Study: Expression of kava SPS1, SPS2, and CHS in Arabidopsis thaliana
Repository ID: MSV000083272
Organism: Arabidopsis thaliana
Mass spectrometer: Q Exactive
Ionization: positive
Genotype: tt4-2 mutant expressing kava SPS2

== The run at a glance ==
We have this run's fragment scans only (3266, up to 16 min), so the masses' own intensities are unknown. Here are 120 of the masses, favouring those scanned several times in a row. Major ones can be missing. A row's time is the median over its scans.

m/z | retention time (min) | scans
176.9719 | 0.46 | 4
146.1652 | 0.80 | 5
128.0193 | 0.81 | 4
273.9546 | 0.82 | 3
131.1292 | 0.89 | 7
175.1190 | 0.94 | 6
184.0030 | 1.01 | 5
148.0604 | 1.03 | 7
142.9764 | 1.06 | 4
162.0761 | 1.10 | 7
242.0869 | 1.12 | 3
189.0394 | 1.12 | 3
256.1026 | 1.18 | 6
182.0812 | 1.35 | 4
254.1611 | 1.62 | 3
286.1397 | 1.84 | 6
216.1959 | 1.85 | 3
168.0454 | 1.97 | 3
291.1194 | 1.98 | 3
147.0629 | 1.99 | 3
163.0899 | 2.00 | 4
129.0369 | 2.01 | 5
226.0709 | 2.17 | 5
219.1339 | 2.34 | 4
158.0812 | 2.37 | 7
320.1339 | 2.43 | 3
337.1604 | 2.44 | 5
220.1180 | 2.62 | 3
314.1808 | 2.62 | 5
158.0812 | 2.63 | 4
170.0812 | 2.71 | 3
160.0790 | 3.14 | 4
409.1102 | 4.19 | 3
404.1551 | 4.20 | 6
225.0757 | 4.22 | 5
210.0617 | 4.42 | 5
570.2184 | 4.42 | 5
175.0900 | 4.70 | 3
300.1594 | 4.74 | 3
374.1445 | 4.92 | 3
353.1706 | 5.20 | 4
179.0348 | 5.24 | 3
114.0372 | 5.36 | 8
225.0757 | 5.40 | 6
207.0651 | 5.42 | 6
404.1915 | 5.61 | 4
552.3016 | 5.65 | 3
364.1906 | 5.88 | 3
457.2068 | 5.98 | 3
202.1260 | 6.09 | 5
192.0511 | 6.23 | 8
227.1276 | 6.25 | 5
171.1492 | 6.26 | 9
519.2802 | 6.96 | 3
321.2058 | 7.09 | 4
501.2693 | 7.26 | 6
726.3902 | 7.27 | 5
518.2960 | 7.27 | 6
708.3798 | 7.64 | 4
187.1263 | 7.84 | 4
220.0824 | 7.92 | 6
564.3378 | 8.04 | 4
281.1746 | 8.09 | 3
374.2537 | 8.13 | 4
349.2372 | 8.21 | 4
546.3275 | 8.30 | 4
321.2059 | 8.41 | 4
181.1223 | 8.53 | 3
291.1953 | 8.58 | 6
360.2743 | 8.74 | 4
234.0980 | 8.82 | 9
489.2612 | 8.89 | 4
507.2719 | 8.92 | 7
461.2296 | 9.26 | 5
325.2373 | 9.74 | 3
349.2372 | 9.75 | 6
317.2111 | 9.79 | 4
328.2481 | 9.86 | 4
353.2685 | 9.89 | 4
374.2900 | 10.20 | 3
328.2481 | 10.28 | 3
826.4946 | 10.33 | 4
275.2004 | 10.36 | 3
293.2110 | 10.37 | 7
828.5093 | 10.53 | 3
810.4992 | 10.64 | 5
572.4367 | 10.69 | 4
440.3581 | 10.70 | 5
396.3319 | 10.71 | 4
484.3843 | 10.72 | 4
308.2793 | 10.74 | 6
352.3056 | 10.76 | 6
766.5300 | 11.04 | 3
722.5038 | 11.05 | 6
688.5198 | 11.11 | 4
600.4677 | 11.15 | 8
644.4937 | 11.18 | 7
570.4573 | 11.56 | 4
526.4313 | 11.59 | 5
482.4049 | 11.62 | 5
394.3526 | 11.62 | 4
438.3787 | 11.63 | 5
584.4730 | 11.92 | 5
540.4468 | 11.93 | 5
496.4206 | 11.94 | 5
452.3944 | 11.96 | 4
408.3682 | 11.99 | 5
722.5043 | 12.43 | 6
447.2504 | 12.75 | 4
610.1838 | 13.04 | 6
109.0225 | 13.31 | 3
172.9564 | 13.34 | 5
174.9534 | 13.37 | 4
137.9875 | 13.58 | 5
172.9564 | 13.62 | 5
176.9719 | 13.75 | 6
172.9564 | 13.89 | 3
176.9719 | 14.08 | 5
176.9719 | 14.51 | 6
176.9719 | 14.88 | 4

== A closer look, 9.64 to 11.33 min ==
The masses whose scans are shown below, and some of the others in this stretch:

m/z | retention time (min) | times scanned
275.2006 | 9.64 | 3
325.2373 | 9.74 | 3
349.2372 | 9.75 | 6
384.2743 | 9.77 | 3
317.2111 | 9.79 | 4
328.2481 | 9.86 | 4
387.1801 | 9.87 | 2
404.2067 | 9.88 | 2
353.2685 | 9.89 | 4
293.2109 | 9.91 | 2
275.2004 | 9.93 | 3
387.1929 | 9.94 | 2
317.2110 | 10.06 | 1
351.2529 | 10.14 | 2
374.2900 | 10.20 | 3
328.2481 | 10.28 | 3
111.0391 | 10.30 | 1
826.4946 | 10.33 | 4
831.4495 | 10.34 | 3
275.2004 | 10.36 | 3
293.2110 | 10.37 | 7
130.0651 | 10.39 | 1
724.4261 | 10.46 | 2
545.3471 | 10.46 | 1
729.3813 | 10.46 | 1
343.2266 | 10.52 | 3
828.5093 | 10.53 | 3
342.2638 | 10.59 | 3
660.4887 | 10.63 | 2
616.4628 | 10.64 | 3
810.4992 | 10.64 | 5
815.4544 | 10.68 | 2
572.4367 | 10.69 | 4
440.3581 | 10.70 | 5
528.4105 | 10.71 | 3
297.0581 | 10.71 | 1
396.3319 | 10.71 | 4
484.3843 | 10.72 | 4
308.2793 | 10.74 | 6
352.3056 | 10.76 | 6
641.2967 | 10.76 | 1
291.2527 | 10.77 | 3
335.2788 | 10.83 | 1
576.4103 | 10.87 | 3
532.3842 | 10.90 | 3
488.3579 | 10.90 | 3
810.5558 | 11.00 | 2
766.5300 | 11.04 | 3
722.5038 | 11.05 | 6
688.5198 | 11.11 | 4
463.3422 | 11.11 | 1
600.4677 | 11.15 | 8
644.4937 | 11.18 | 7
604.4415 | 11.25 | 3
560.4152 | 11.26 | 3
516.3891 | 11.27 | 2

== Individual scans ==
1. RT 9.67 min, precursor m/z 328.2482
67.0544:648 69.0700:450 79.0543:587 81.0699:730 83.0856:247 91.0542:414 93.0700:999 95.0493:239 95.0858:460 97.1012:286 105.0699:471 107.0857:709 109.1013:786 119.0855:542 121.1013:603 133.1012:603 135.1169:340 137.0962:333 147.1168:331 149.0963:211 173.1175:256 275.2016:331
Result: Likely formula C18H30O4 ([M+NH4]+, ion C18H34NO4+). Confidence 0.97.
Peak formulas, by exact mass: 67.0544 C5H7+ | 69.0700 C5H9+ | 79.0543 C6H7+ | 81.0699 C6H9+ | 83.0856 C6H11+ | 91.0542 C7H7+ | 93.0700 C7H9+ | 95.0493 C6H7O+ | 95.0858 C7H11+ | 97.1012 C7H13+ | 105.0699 C8H9+ | 107.0857 C8H11+ | 109.1013 C8H13+ | 119.0855 C9H11+ | 121.1013 C9H13+ | 133.1012 C10H13+ | 135.1169 C10H15+ (C8H19NO4 lost) | 137.0962 C9H13O+ (C9H21NO3 lost) | 147.1168 C11H15+ | 149.0963 C10H13O+ | 173.1175 C9H17O3+ (C9H17NO lost) | 275.2016 C18H27O2+ (2 H2O + NH3 lost)

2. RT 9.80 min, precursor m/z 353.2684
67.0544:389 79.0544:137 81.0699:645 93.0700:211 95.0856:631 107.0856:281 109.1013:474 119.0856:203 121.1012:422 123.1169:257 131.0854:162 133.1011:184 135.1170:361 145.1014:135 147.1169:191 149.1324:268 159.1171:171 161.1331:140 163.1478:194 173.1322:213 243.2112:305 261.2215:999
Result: Lipid MG 18:3 (C21H36O4, [M+H]+); chains and positions are not fixed. Confidence 0.93.
Peak formulas, by exact mass: 67.0544 C5H7+ | 79.0544 C6H7+ | 81.0699 C6H9+ | 93.0700 C7H9+ | 95.0856 C7H11+ | 107.0856 C8H11+ | 109.1013 C8H13+ | 119.0856 C9H11+ | 121.1012 C9H13+ | 123.1169 C9H15+ | 131.0854 C10H11+ | 133.1011 C10H13+ | 135.1170 C10H15+ | 145.1014 C11H13+ | 147.1169 C11H15+ | 149.1324 C11H17+ | 159.1171 C12H15+ | 161.1331 C12H17+ (C9H20O4 lost) | 163.1478 C12H19+ (C9H18O4 lost) | 173.1322 C13H17+ | 243.2112 C18H27+ | 261.2215 C18H29O+ (C3H8O3 lost)

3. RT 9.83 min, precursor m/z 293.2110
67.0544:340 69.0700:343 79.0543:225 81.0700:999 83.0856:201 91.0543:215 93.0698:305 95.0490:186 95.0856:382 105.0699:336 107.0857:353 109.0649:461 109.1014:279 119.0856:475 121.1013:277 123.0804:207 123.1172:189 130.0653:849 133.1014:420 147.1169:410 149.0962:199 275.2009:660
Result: Appears at about the same time as scan 1, and the two masses fit one molecule, C18H30O4, as [M+NH4]+ there and [M+H-H2O]+ here. So this ion is probably C18H29O3+.
Peak formulas, by exact mass: 67.0544 C5H7+ | 69.0700 C5H9+ | 79.0543 C6H7+ | 81.0700 C6H9+ | 83.0856 C6H11+ | 91.0543 C7H7+ | 93.0698 C7H9+ | 95.0490 C6H7O+ (C12H22O2 lost) | 95.0856 C7H11+ (C11H18O3 lost) | 105.0699 C8H9+ (C10H20O3 lost) | 107.0857 C8H11+ (C10H18O3 lost) | 109.0649 C7H9O+ (C11H20O2 lost) | 109.1014 C8H13+ (C10H16O3 lost) | 119.0856 C9H11+ (C9H18O3 lost) | 121.1013 C9H13+ (C9H16O3 lost) | 123.0804 C8H11O+ (C10H18O2 lost) | 123.1172 C9H15+ (C9H14O3 lost) | 133.1014 C10H13+ (C8H16O3 lost) | 147.1169 C11H15+ (C7H14O3 lost) | 149.0962 C10H13O+ (C8H16O2 lost) | 275.2009 C18H27O2+ (H2O lost)

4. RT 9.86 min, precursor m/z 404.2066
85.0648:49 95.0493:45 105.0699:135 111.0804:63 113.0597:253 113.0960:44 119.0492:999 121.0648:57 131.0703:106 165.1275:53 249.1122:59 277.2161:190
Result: Likely formula C22H26O6 ([M+NH4]+, ion C22H30NO6+). Confidence 0.93.
Peak formulas, by exact mass: 85.0648 C5H9O+ | 95.0493 C6H7O+ | 105.0699 C8H9+ | 111.0804 C7H11O+ | 113.0597 C6H9O2+ | 113.0960 C7H13O+ | 119.0492 C8H7O+ | 121.0648 C8H9O+ | 131.0703 C6H11O3+ | 165.1275 C11H17O+ | 249.1122 C14H17O4+ (C8H13NO2 lost)

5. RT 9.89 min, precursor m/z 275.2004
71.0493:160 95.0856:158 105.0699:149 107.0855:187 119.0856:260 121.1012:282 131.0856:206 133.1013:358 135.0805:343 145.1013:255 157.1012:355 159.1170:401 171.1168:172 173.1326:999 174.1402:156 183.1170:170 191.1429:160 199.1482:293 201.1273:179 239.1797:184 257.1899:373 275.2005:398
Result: This mass peaks at the same time as that of scan 1, and together they fit one molecule, C18H30O4, as [M+NH4]+ there and [M+H-2H2O]+ here. The ion is then C18H27O2+.
Peak formulas, by exact mass: 71.0493 C4H7O+ | 95.0856 C7H11+ (C11H16O2 lost) | 105.0699 C8H9+ (C10H18O2 lost) | 107.0855 C8H11+ (C10H16O2 lost) | 119.0856 C9H11+ (C9H16O2 lost) | 121.1012 C9H13+ (C9H14O2 lost) | 131.0856 C10H11+ (C8H16O2 lost) | 133.1013 C10H13+ (C8H14O2 lost) | 135.0805 C9H11O+ (C9H16O lost) | 145.1013 C11H13+ (C7H14O2 lost) | 157.1012 C12H13+ (C6H14O2 lost) | 159.1170 C12H15+ (C6H12O2 lost) | 171.1168 C13H15+ (C5H12O2 lost) | 173.1326 C13H17+ (C5H10O2 lost) | 174.1402 C13H18+• | 191.1429 C13H19O+ (C5H8O lost) | 199.1482 C15H19+ (C3H8O2 lost) | 201.1273 C14H17O+ (C4H10O lost) | 239.1797 C18H23+ (2 H2O lost) | 257.1899 C18H25O+ (H2O lost) | 275.2005 precursor

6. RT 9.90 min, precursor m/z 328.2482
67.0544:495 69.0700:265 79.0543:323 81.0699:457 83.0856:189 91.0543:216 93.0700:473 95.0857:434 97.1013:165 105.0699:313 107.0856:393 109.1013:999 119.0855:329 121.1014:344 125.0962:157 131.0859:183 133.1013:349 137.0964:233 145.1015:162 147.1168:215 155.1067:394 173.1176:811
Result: The ion is C18H34NO4+. Confidence 1.00.
Peak formulas, by exact mass: 67.0544 C5H7+ | 69.0700 C5H9+ | 79.0543 C6H7+ | 81.0699 C6H9+ | 83.0856 C6H11+ | 91.0543 C7H7+ | 93.0700 C7H9+ | 95.0857 C7H11+ | 97.1013 C7H13+ | 105.0699 C8H9+ | 107.0856 C8H11+ | 109.1013 C8H13+ | 119.0855 C9H11+ | 121.1014 C9H13+ | 125.0962 C8H13O+ | 131.0859 C10H11+ | 133.1013 C10H13+ | 137.0964 C9H13O+ (C9H21NO3 lost) | 145.1015 C11H13+ | 147.1168 C11H15+ | 155.1067 C9H15O2+ (C9H19NO2 lost) | 173.1176 C9H17O3+ (C9H17NO lost)

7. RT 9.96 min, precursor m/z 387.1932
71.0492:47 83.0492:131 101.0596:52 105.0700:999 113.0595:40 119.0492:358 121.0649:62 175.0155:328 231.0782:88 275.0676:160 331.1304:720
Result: The ion is C21H32KO4+. This ion alone may not settle the call. Confidence 0.90.
Peak formulas, by exact mass: 71.0492 C4H7O+ | 83.0492 C5H7O+ | 101.0596 C5H9O2+ | 105.0700 C8H9+ | 113.0595 C6H9O2+ | 119.0492 C8H7O+ | 121.0649 C8H9O+ | 175.0155 C8H8KO2+ | 231.0782 C12H16KO2+ (C9H16O2 lost) | 275.0676 C13H16KO4+ (C8H16 lost) | 331.1304 C17H24KO4+ (C4H8 lost)

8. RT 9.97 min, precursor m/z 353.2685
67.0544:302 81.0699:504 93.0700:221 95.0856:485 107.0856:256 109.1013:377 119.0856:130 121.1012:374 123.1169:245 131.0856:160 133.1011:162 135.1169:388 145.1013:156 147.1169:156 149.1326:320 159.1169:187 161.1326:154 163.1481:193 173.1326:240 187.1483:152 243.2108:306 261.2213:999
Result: Lipid MG 18:3 (C21H36O4, [M+H]+); chains and positions are not fixed. Confidence 0.93.
Peak formulas, by exact mass: 67.0544 C5H7+ | 81.0699 C6H9+ | 93.0700 C7H9+ | 95.0856 C7H11+ | 107.0856 C8H11+ | 109.1013 C8H13+ | 119.0856 C9H11+ | 121.1012 C9H13+ | 123.1169 C9H15+ | 131.0856 C10H11+ | 133.1011 C10H13+ | 135.1169 C10H15+ | 145.1013 C11H13+ | 147.1169 C11H15+ | 149.1326 C11H17+ | 159.1169 C12H15+ | 161.1326 C12H17+ (C9H20O4 lost) | 163.1481 C12H19+ (C9H18O4 lost) | 173.1326 C13H17+ | 187.1483 C14H19+ | 243.2108 C18H27+ | 261.2213 C18H29O+ (C3H8O3 lost)

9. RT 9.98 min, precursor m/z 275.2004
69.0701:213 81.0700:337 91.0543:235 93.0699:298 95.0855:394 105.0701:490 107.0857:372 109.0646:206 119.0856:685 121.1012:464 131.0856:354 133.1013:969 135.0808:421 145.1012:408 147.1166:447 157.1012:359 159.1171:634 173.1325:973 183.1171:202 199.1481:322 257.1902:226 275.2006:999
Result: This mass peaks at the same time as that of scan 1, and the two masses fit one molecule, C18H30O4, as [M+NH4]+ there and [M+H-2H2O]+ here. So this ion is probably C18H27O2+.
Peak formulas, by exact mass: 69.0701 C5H9+ | 81.0700 C6H9+ (C12H18O2 lost) | 91.0543 C7H7+ (C11H20O2 lost) | 93.0699 C7H9+ (C11H18O2 lost) | 95.0855 C7H11+ (C11H16O2 lost) | 105.0701 C8H9+ (C10H18O2 lost) | 107.0857 C8H11+ (C10H16O2 lost) | 109.0646 C7H9O+ (C11H18O lost) | 119.0856 C9H11+ (C9H16O2 lost) | 121.1012 C9H13+ (C9H14O2 lost) | 131.0856 C10H11+ (C8H16O2 lost) | 133.1013 C10H13+ (C8H14O2 lost) | 135.0808 C9H11O+ (C9H16O lost) | 145.1012 C11H13+ (C7H14O2 lost) | 147.1166 C11H15+ (C7H12O2 lost) | 157.1012 C12H13+ (C6H14O2 lost) | 159.1171 C12H15+ (C6H12O2 lost) | 173.1325 C13H17+ (C5H10O2 lost) | 199.1481 C15H19+ (C3H8O2 lost) | 257.1902 C18H25O+ (H2O lost) | 275.2006 precursor

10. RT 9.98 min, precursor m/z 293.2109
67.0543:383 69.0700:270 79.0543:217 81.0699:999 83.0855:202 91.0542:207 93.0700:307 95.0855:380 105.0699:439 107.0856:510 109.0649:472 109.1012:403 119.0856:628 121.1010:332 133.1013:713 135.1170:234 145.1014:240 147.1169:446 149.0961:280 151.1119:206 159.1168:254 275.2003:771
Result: This mass peaks at the same time as that of scan 1, and the two masses fit one molecule, C18H30O4, as [M+NH4]+ there and [M+H-H2O]+ here. The ion is then C18H29O3+.
Peak formulas, by exact mass: 67.0543 C5H7+ | 69.0700 C5H9+ | 79.0543 C6H7+ | 81.0699 C6H9+ | 83.0855 C6H11+ | 91.0542 C7H7+ | 93.0700 C7H9+ | 95.0855 C7H11+ (C11H18O3 lost) | 105.0699 C8H9+ (C10H20O3 lost) | 107.0856 C8H11+ (C10H18O3 lost) | 109.0649 C7H9O+ (C11H20O2 lost) | 109.1012 C8H13+ (C10H16O3 lost) | 119.0856 C9H11+ (C9H18O3 lost) | 121.1010 C9H13+ (C9H16O3 lost) | 133.1013 C10H13+ (C8H16O3 lost) | 135.1170 C10H15+ (C8H14O3 lost) | 145.1014 C11H13+ (C7H16O3 lost) | 147.1169 C11H15+ (C7H14O3 lost) | 149.0961 C10H13O+ (C8H16O2 lost) | 151.1119 C10H15O+ (C8H14O2 lost) | 159.1168 C12H15+ (C6H14O3 lost) | 275.2003 C18H27O2+ (H2O lost)

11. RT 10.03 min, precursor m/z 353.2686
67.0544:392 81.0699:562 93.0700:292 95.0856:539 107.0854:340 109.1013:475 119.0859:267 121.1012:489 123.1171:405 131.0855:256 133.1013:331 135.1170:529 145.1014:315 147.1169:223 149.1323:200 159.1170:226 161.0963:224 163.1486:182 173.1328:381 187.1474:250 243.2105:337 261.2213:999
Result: Lipid MG 18:3 (C21H36O4, [M+H]+); chains and positions are not fixed. Confidence 0.92.
Peak formulas, by exact mass: 67.0544 C5H7+ | 81.0699 C6H9+ | 93.0700 C7H9+ | 95.0856 C7H11+ | 107.0854 C8H11+ | 109.1013 C8H13+ | 119.0859 C9H11+ | 121.1012 C9H13+ | 123.1171 C9H15+ | 131.0855 C10H11+ | 133.1013 C10H13+ | 135.1170 C10H15+ | 145.1014 C11H13+ | 147.1169 C11H15+ | 149.1323 C11H17+ | 159.1170 C12H15+ | 161.0963 C11H13O+ | 163.1486 C12H19+ (C9H18O4 lost) | 173.1328 C13H17+ | 187.1474 C14H19+ | 243.2105 C18H27+ | 261.2213 C18H29O+ (C3H8O3 lost)

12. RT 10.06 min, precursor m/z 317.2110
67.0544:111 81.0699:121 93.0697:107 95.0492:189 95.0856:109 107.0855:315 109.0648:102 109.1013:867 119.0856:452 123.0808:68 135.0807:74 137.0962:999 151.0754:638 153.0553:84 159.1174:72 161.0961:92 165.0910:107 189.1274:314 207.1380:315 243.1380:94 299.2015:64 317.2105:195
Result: The ion is C20H29O3+. Confidence 1.00.
Peak formulas, by exact mass: 67.0544 C5H7+ | 81.0699 C6H9+ | 93.0697 C7H9+ | 95.0492 C6H7O+ | 95.0856 C7H11+ | 107.0855 C8H11+ | 109.0648 C7H9O+ | 109.1013 C8H13+ | 119.0856 C9H11+ (C11H18O3 lost) | 123.0808 C8H11O+ (C12H18O2 lost) | 135.0807 C9H11O+ (C11H18O2 lost) | 137.0962 C9H13O+ (C11H16O2 lost) | 151.0754 C9H11O2+ (C11H18O lost) | 153.0553 C8H9O3+ (C12H20 lost) | 159.1174 C12H15+ (C8H14O3 lost) | 161.0961 C11H13O+ (C9H16O2 lost) | 165.0910 C10H13O2+ (C10H16O lost) | 189.1274 C13H17O+ (C7H12O2 lost) | 207.1380 C13H19O2+ (C7H10O lost) | 243.1380 C16H19O2+ (C4H10O lost) | 299.2015 C20H27O2+ (H2O lost) | 317.2105 precursor

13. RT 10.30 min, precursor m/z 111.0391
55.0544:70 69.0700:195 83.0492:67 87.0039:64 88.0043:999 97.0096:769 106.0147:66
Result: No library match. No formula scored well.

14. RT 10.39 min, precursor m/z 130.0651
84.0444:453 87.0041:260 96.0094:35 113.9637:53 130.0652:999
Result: Best ion formula, uncertain: C9H8N+.

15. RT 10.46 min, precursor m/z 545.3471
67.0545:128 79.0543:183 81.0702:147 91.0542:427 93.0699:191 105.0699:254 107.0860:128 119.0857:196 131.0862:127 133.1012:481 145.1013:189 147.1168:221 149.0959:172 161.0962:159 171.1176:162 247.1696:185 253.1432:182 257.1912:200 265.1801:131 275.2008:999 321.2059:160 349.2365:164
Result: Likely formula C32H48O7 ([M+H]+, ion C32H49O7+). Confidence 0.72.
Peak formulas, by exact mass: 67.0545 C5H7+ | 79.0543 C6H7+ | 81.0702 C6H9+ | 91.0542 C7H7+ | 93.0699 C7H9+ | 105.0699 C8H9+ | 107.0860 C8H11+ | 119.0857 C9H11+ | 131.0862 C10H11+ | 133.1012 C10H13+ | 145.1013 C11H13+ | 147.1168 C11H15+ | 149.0959 C10H13O+ | 161.0962 C11H13O+ | 171.1176 C13H15+ | 247.1696 C16H23O2+ | 253.1432 C14H21O4+ | 265.1801 C16H25O3+ | 275.2008 C18H27O2+ | 321.2059 C19H29O4+

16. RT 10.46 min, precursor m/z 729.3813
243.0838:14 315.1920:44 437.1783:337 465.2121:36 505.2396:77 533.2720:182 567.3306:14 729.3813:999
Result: Likely formula C38H58O12 ([M+Na]+, ion C38H58NaO12+). Confidence 0.70.
Peak formulas, by exact mass: 243.0838 C9H16NaO6+ | 437.1783 C20H30NaO9+ | 465.2121 C24H33O9+ | 505.2396 C25H38NaO9+ | 533.2720 C27H42NaO9+ (C11H16O3 lost) | 567.3306 C32H48NaO7+ (C6H10O5 lost) | 729.3813 precursor

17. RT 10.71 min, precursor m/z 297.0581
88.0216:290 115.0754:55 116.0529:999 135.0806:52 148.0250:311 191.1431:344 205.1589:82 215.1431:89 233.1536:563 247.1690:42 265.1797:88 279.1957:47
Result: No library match. No formula scored well. Fragments with one fitting formula: 115.0754 C6H11O2+.

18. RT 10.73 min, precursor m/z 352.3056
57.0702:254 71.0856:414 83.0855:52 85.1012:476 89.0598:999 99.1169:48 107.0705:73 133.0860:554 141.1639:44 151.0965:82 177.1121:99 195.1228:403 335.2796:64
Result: Tentatively 2-[2-[2-(2-decoxyethoxy)ethoxy]ethoxy]ethanol, CCCCCCCCCCOCCOCCOCCOCCO or a related isomer (C18H38O5, [M+NH4]+). Confidence 0.58. Class: Organooxygen compounds.
Peak formulas, by exact mass: 57.0702 C4H9+ | 71.0856 C5H11+ | 83.0855 C6H11+ | 85.1012 C6H13+ | 99.1169 C7H15+ | 107.0705 C4H11O3+ | 141.1639 C10H21+ | 151.0965 C6H15O4+ | 195.1228 C8H19O5+ (C10H23N lost) | 335.2796 C18H39O5+ (NH3 lost)

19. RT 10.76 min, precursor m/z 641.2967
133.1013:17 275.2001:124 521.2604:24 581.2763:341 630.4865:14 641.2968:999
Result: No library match. No formula scored well. Precursor loses C2H4O2 to 581.2763. Fragments with one fitting formula: 133.1013 C10H13+.

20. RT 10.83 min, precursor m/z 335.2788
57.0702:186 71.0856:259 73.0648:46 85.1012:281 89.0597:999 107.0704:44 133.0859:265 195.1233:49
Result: Comes out with scan 18, and the two masses fit one molecule, C18H38O5, as [M+NH4]+ there and [M+H]+ here. Tentatively 2-[2-[2-(2-decoxyethoxy)ethoxy]ethoxy]ethanol, CCCCCCCCCCOCCOCCOCCOCCO or a related isomer (C18H38O5, [M+H]+). Confidence 0.70. Class: Organooxygen compounds.
Peak formulas, by exact mass: 57.0702 C4H9+ | 71.0856 C5H11+ | 73.0648 C4H9O+ | 85.1012 C6H13+ | 107.0704 C4H11O3+ | 195.1233 C8H19O5+ (C10H20 lost)

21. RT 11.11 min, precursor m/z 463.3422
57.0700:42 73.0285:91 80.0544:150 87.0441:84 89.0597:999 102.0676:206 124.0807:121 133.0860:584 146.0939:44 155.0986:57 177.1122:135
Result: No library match. No formula scored well. Fragments with one fitting formula: 133.0860 C6H13O3+, 89.0597 C4H9O2+, 87.0441 C4H7O2+, 73.0285 C3H5O2+. Often a marker: 133.0860 (polyethylene glycol unit), 89.0597 (polyethylene glycol unit); isomers are possible.

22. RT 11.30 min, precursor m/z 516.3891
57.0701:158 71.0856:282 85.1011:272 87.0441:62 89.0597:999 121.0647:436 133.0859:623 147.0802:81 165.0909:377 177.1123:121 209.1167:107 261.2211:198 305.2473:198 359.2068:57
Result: Tentatively CCCCCCCCCCc1ccc(OCCOCCOCCOCCOCCOCCO)cc1 or a related isomer (C28H50O7, [M+NH4]+). Confidence 0.52.
Candidates for C28H50O7 [M+NH4]+, with the chance of each: CCCCCCCCCCc1ccc(OCCOCCOCCOCCOCCOCCO)cc1 30% | CCCCCCCC(C)(C)c1ccc(OCCOCCOCCOCCOCCOCCO)cc1 (in silico) 3% | other 67%
Peak formulas, by exact mass: 57.0701 C4H9+ | 71.0856 C5H11+ | 85.1011 C6H13+ | 87.0441 C4H7O2+ | 121.0647 C8H9O+ | 147.0802 C10H11O+ | 165.0909 C10H13O2+ | 209.1167 C12H17O3+ | 261.2211 C18H29O+ | 359.2068 C18H31O7+ (C10H23N lost)

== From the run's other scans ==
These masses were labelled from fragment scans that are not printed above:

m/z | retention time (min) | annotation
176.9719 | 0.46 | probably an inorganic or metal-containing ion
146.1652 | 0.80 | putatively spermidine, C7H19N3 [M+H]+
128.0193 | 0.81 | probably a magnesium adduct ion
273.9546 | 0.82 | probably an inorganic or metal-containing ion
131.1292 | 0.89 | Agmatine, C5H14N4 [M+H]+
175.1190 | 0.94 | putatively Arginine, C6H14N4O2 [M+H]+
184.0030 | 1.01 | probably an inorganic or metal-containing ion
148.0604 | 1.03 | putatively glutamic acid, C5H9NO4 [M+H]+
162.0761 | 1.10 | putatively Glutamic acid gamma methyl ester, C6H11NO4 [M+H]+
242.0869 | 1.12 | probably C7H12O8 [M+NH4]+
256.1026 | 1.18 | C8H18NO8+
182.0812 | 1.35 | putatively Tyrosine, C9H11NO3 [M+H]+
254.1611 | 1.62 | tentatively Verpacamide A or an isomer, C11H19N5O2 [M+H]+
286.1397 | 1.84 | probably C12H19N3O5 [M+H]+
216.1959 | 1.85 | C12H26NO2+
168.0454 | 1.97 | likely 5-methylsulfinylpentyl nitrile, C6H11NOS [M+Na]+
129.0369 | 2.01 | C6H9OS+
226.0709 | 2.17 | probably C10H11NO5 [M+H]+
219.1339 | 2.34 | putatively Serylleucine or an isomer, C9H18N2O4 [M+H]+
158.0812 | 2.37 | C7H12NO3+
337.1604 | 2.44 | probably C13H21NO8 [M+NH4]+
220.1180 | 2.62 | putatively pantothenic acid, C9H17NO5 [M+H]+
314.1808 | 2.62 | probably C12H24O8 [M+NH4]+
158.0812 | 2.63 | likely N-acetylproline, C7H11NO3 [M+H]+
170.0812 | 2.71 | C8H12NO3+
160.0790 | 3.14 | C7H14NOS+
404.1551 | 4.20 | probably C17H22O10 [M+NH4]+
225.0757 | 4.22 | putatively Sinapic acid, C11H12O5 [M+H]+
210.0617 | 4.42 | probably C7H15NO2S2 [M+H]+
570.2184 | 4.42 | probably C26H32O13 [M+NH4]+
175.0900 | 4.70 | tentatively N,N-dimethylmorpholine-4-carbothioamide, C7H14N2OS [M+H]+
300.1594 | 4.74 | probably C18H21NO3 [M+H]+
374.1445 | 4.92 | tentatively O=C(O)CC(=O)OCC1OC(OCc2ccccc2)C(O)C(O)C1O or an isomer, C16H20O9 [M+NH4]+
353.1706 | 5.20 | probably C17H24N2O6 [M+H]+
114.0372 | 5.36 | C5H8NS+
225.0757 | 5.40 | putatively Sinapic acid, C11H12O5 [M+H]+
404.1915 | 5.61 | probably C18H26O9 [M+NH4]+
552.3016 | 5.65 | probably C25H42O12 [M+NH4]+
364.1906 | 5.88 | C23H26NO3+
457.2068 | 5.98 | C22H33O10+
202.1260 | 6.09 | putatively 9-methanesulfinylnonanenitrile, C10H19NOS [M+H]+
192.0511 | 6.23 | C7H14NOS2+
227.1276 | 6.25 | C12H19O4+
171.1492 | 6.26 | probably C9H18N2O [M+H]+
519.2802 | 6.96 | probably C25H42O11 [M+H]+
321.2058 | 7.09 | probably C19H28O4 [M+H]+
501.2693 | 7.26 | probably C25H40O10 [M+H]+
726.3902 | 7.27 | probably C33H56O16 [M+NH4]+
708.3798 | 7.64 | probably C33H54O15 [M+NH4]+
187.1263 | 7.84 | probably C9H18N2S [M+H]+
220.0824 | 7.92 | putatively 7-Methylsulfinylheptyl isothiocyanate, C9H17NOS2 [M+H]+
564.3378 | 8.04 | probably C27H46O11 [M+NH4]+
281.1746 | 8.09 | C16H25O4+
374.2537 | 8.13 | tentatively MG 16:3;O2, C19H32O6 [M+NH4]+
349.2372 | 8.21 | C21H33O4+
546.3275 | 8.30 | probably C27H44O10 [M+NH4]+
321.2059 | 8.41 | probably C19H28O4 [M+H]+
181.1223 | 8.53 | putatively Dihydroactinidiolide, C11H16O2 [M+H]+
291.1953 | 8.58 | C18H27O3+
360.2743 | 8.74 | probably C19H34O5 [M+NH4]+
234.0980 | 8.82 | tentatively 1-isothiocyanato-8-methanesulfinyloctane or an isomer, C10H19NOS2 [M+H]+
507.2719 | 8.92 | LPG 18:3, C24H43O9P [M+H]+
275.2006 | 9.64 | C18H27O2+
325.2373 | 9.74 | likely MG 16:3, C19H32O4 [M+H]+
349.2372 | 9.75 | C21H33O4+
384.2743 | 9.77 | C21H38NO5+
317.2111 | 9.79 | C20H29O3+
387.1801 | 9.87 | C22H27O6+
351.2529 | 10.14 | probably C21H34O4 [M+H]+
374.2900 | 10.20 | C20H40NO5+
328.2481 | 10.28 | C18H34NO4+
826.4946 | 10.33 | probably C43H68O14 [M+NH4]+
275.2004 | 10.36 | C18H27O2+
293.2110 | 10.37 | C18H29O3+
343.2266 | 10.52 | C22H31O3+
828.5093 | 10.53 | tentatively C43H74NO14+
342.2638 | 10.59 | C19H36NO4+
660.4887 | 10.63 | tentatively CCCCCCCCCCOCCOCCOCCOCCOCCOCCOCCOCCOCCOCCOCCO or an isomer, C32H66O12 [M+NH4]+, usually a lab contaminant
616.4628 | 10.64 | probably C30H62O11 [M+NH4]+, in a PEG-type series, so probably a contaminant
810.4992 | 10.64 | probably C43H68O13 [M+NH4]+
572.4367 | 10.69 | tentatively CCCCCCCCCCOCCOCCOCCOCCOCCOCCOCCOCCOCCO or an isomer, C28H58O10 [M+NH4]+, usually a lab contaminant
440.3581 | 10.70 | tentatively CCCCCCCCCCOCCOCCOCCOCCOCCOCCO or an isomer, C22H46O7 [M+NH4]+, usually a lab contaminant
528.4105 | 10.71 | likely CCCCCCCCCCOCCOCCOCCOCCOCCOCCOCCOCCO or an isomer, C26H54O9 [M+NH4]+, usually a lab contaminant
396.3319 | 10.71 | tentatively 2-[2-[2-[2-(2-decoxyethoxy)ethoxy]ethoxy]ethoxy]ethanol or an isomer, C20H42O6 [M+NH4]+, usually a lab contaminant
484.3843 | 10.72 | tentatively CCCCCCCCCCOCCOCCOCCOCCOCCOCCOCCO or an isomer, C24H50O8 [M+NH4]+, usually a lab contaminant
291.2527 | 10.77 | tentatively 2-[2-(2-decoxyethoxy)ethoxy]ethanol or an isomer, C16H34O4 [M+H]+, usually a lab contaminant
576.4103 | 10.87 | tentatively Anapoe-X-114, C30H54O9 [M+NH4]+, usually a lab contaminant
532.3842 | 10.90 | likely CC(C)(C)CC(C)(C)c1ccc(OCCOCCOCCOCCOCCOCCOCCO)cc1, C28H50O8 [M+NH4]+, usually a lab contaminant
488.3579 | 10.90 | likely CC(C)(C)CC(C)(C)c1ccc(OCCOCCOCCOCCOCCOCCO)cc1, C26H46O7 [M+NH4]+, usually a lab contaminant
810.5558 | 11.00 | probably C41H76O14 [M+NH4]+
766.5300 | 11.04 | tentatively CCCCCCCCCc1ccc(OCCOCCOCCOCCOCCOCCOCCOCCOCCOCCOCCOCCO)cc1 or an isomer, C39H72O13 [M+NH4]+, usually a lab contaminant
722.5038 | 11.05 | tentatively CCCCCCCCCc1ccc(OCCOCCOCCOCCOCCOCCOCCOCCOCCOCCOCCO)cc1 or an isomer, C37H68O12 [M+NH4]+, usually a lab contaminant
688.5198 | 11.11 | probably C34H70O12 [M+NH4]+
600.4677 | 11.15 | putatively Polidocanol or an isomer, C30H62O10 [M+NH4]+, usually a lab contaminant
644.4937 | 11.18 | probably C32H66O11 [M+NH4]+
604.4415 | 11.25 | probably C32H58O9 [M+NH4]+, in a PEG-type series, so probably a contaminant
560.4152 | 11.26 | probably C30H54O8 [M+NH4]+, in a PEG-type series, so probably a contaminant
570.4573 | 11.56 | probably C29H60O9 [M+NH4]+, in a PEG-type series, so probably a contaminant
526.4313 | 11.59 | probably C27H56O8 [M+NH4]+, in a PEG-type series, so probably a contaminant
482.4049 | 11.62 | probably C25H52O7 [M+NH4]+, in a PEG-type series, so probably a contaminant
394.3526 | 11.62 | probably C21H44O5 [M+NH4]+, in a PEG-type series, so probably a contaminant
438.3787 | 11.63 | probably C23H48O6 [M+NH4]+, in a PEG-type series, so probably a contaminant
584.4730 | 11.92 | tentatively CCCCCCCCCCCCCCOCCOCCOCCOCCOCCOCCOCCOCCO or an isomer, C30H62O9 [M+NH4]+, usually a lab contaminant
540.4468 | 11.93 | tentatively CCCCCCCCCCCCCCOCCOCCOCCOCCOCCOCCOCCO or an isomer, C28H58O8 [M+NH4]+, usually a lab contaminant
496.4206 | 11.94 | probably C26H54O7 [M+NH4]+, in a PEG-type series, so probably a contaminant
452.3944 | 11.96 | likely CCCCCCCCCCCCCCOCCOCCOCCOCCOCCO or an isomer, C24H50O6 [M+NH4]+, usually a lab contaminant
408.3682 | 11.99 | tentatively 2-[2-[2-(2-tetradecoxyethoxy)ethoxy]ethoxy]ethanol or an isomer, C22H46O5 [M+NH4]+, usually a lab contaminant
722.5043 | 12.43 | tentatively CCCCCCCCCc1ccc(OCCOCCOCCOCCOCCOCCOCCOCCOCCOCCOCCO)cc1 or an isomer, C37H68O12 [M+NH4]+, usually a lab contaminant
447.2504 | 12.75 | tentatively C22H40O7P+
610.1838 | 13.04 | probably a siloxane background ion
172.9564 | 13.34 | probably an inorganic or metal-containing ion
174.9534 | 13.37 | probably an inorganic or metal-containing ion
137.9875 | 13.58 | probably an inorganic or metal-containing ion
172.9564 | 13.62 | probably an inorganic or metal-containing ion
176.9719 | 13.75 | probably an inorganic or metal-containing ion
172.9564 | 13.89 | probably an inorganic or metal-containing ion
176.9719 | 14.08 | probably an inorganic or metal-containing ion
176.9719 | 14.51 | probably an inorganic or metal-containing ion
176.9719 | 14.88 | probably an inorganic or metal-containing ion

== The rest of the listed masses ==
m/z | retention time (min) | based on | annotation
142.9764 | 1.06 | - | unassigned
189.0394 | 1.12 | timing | probably [M+H-2H2O]+ of the molecule that gives 242.0869 (C7H12O8)
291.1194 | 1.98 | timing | probably [2M+H]+ of the molecule that gives 168.0454 (likely 5-methylsulfinylpentyl nitrile)
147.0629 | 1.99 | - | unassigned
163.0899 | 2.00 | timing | probably [M+NH4]+ of the molecule that gives 168.0454 (likely 5-methylsulfinylpentyl nitrile)
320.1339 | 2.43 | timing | probably [M+H]+ of the molecule that gives 337.1604 (C13H21NO8)
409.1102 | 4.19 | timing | probably [M+Na]+ of the molecule that gives 404.1551 (C17H22O10)
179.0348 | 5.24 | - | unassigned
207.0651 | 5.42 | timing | probably [M+H-H2O]+ of the molecule that gives 225.0757 (putatively Sinapic acid)
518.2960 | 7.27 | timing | probably [M+NH4]+ of the molecule that gives 501.2693 (C25H40O10)
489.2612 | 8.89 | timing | probably [M+H-H2O]+ of the molecule that gives 507.2719 (LPG 18:3)
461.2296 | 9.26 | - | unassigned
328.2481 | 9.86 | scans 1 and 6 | probably C18H30O4 [M+NH4]+
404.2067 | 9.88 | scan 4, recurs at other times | probably C22H26O6 [M+NH4]+ (perhaps background, or a peak's tail)
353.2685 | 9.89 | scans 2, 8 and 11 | MG 18:3, C21H36O4 [M+H]+
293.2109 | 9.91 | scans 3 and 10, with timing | probably [M+H-H2O]+ of the molecule that gives 328.2481 (C18H30O4)
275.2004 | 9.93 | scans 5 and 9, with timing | probably [M+H-2H2O]+ of the molecule that gives 328.2481 (C18H30O4)
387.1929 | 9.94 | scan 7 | probably C21H32KO4+
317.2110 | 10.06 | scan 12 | C20H29O3+
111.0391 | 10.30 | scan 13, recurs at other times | unassigned (perhaps background, or a peak's tail)
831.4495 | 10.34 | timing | probably [M+Na]+ of the molecule that gives 826.4946 (C43H68O14)
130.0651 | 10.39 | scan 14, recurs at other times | tentatively C9H8N+ (perhaps background, or a peak's tail)
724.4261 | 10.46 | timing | probably [M+NH4]+ of the molecule that gives 729.3813 (C38H58O12)
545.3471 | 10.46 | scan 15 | probably C32H48O7 [M+H]+
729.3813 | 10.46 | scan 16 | probably C38H58O12 [M+Na]+
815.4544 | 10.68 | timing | probably [M+Na]+ of the molecule that gives 810.4992 (C43H68O13)
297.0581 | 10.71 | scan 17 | unassigned
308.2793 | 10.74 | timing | probably [M+NH4]+ of the molecule that gives 291.2527 (tentatively 2-[2-(2-decoxyethoxy)ethoxy]ethanol or an isomer), usually a lab contaminant
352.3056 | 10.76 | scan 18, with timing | probably [M+NH4]+ of the molecule that gives 335.2788 (C18H38O5), usually a lab contaminant
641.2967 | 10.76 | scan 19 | unassigned
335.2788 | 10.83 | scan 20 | tentatively 2-[2-[2-(2-decoxyethoxy)ethoxy]ethoxy]ethanol or an isomer, C18H38O5 [M+H]+, usually a lab contaminant
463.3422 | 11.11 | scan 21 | unassigned
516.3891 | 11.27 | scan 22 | tentatively CCCCCCCCCCc1ccc(OCCOCCOCCOCCOCCOCCO)cc1 or an isomer, C28H50O7 [M+NH4]+, usually a lab contaminant
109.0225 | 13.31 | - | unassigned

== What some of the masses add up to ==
- At 1.12 min, 2 masses probably come from one molecule, C7H12O8: 242.0869 [M+NH4]+ and 189.0394 [M+H-2H2O]+.
- At 1.97 min, 3 masses probably come from one molecule, likely 5-methylsulfinylpentyl nitrile (C6H11NOS): 168.0454 [M+Na]+, 163.0899 [M+NH4]+ and 291.1194 [2M+H]+.
- At 2.44 min, 2 masses probably come from one molecule, C13H21NO8: 337.1604 [M+NH4]+ and 320.1339 [M+H]+.
- At 4.20 min, 2 masses probably come from one molecule, C17H22O10: 404.1551 [M+NH4]+ and 409.1102 [M+Na]+.
- At 5.40 min, 2 masses probably come from one molecule, putatively Sinapic acid (C11H12O5): 225.0757 [M+H]+ and 207.0651 [M+H-H2O]+.
- At 7.26 min, 2 masses probably come from one molecule, C25H40O10: 501.2693 [M+H]+ and 518.2960 [M+NH4]+.
- At 8.92 min, 2 masses probably come from one molecule, LPG 18:3 (C24H43O9P): 507.2719 [M+H]+ and 489.2612 [M+H-H2O]+.
- At 9.86 min, 3 masses probably come from one molecule, C18H30O4: 328.2481 [M+NH4]+, 293.2109 [M+H-H2O]+ and 275.2004 [M+H-2H2O]+.
- At 10.33 min, 2 masses probably come from one molecule, C43H68O14: 826.4946 [M+NH4]+ and 831.4495 [M+Na]+.
- At 10.46 min, 2 masses probably come from one molecule, C38H58O12: 729.3813 [M+Na]+ and 724.4261 [M+NH4]+.
- At 10.64 min, 2 masses probably come from one molecule, C43H68O13: 810.4992 [M+NH4]+ and 815.4544 [M+Na]+.
- At 10.77 min, 2 masses probably come from one molecule, tentatively 2-[2-(2-decoxyethoxy)ethoxy]ethanol or an isomer (C16H34O4), usually a lab contaminant: 291.2527 [M+H]+ and 308.2793 [M+NH4]+.
- At 10.83 min, 2 masses probably come from one molecule, tentatively 2-[2-[2-(2-decoxyethoxy)ethoxy]ethoxy]ethanol or an isomer (C18H38O5), usually a lab contaminant: 335.2788 [M+H]+ and 352.3056 [M+NH4]+.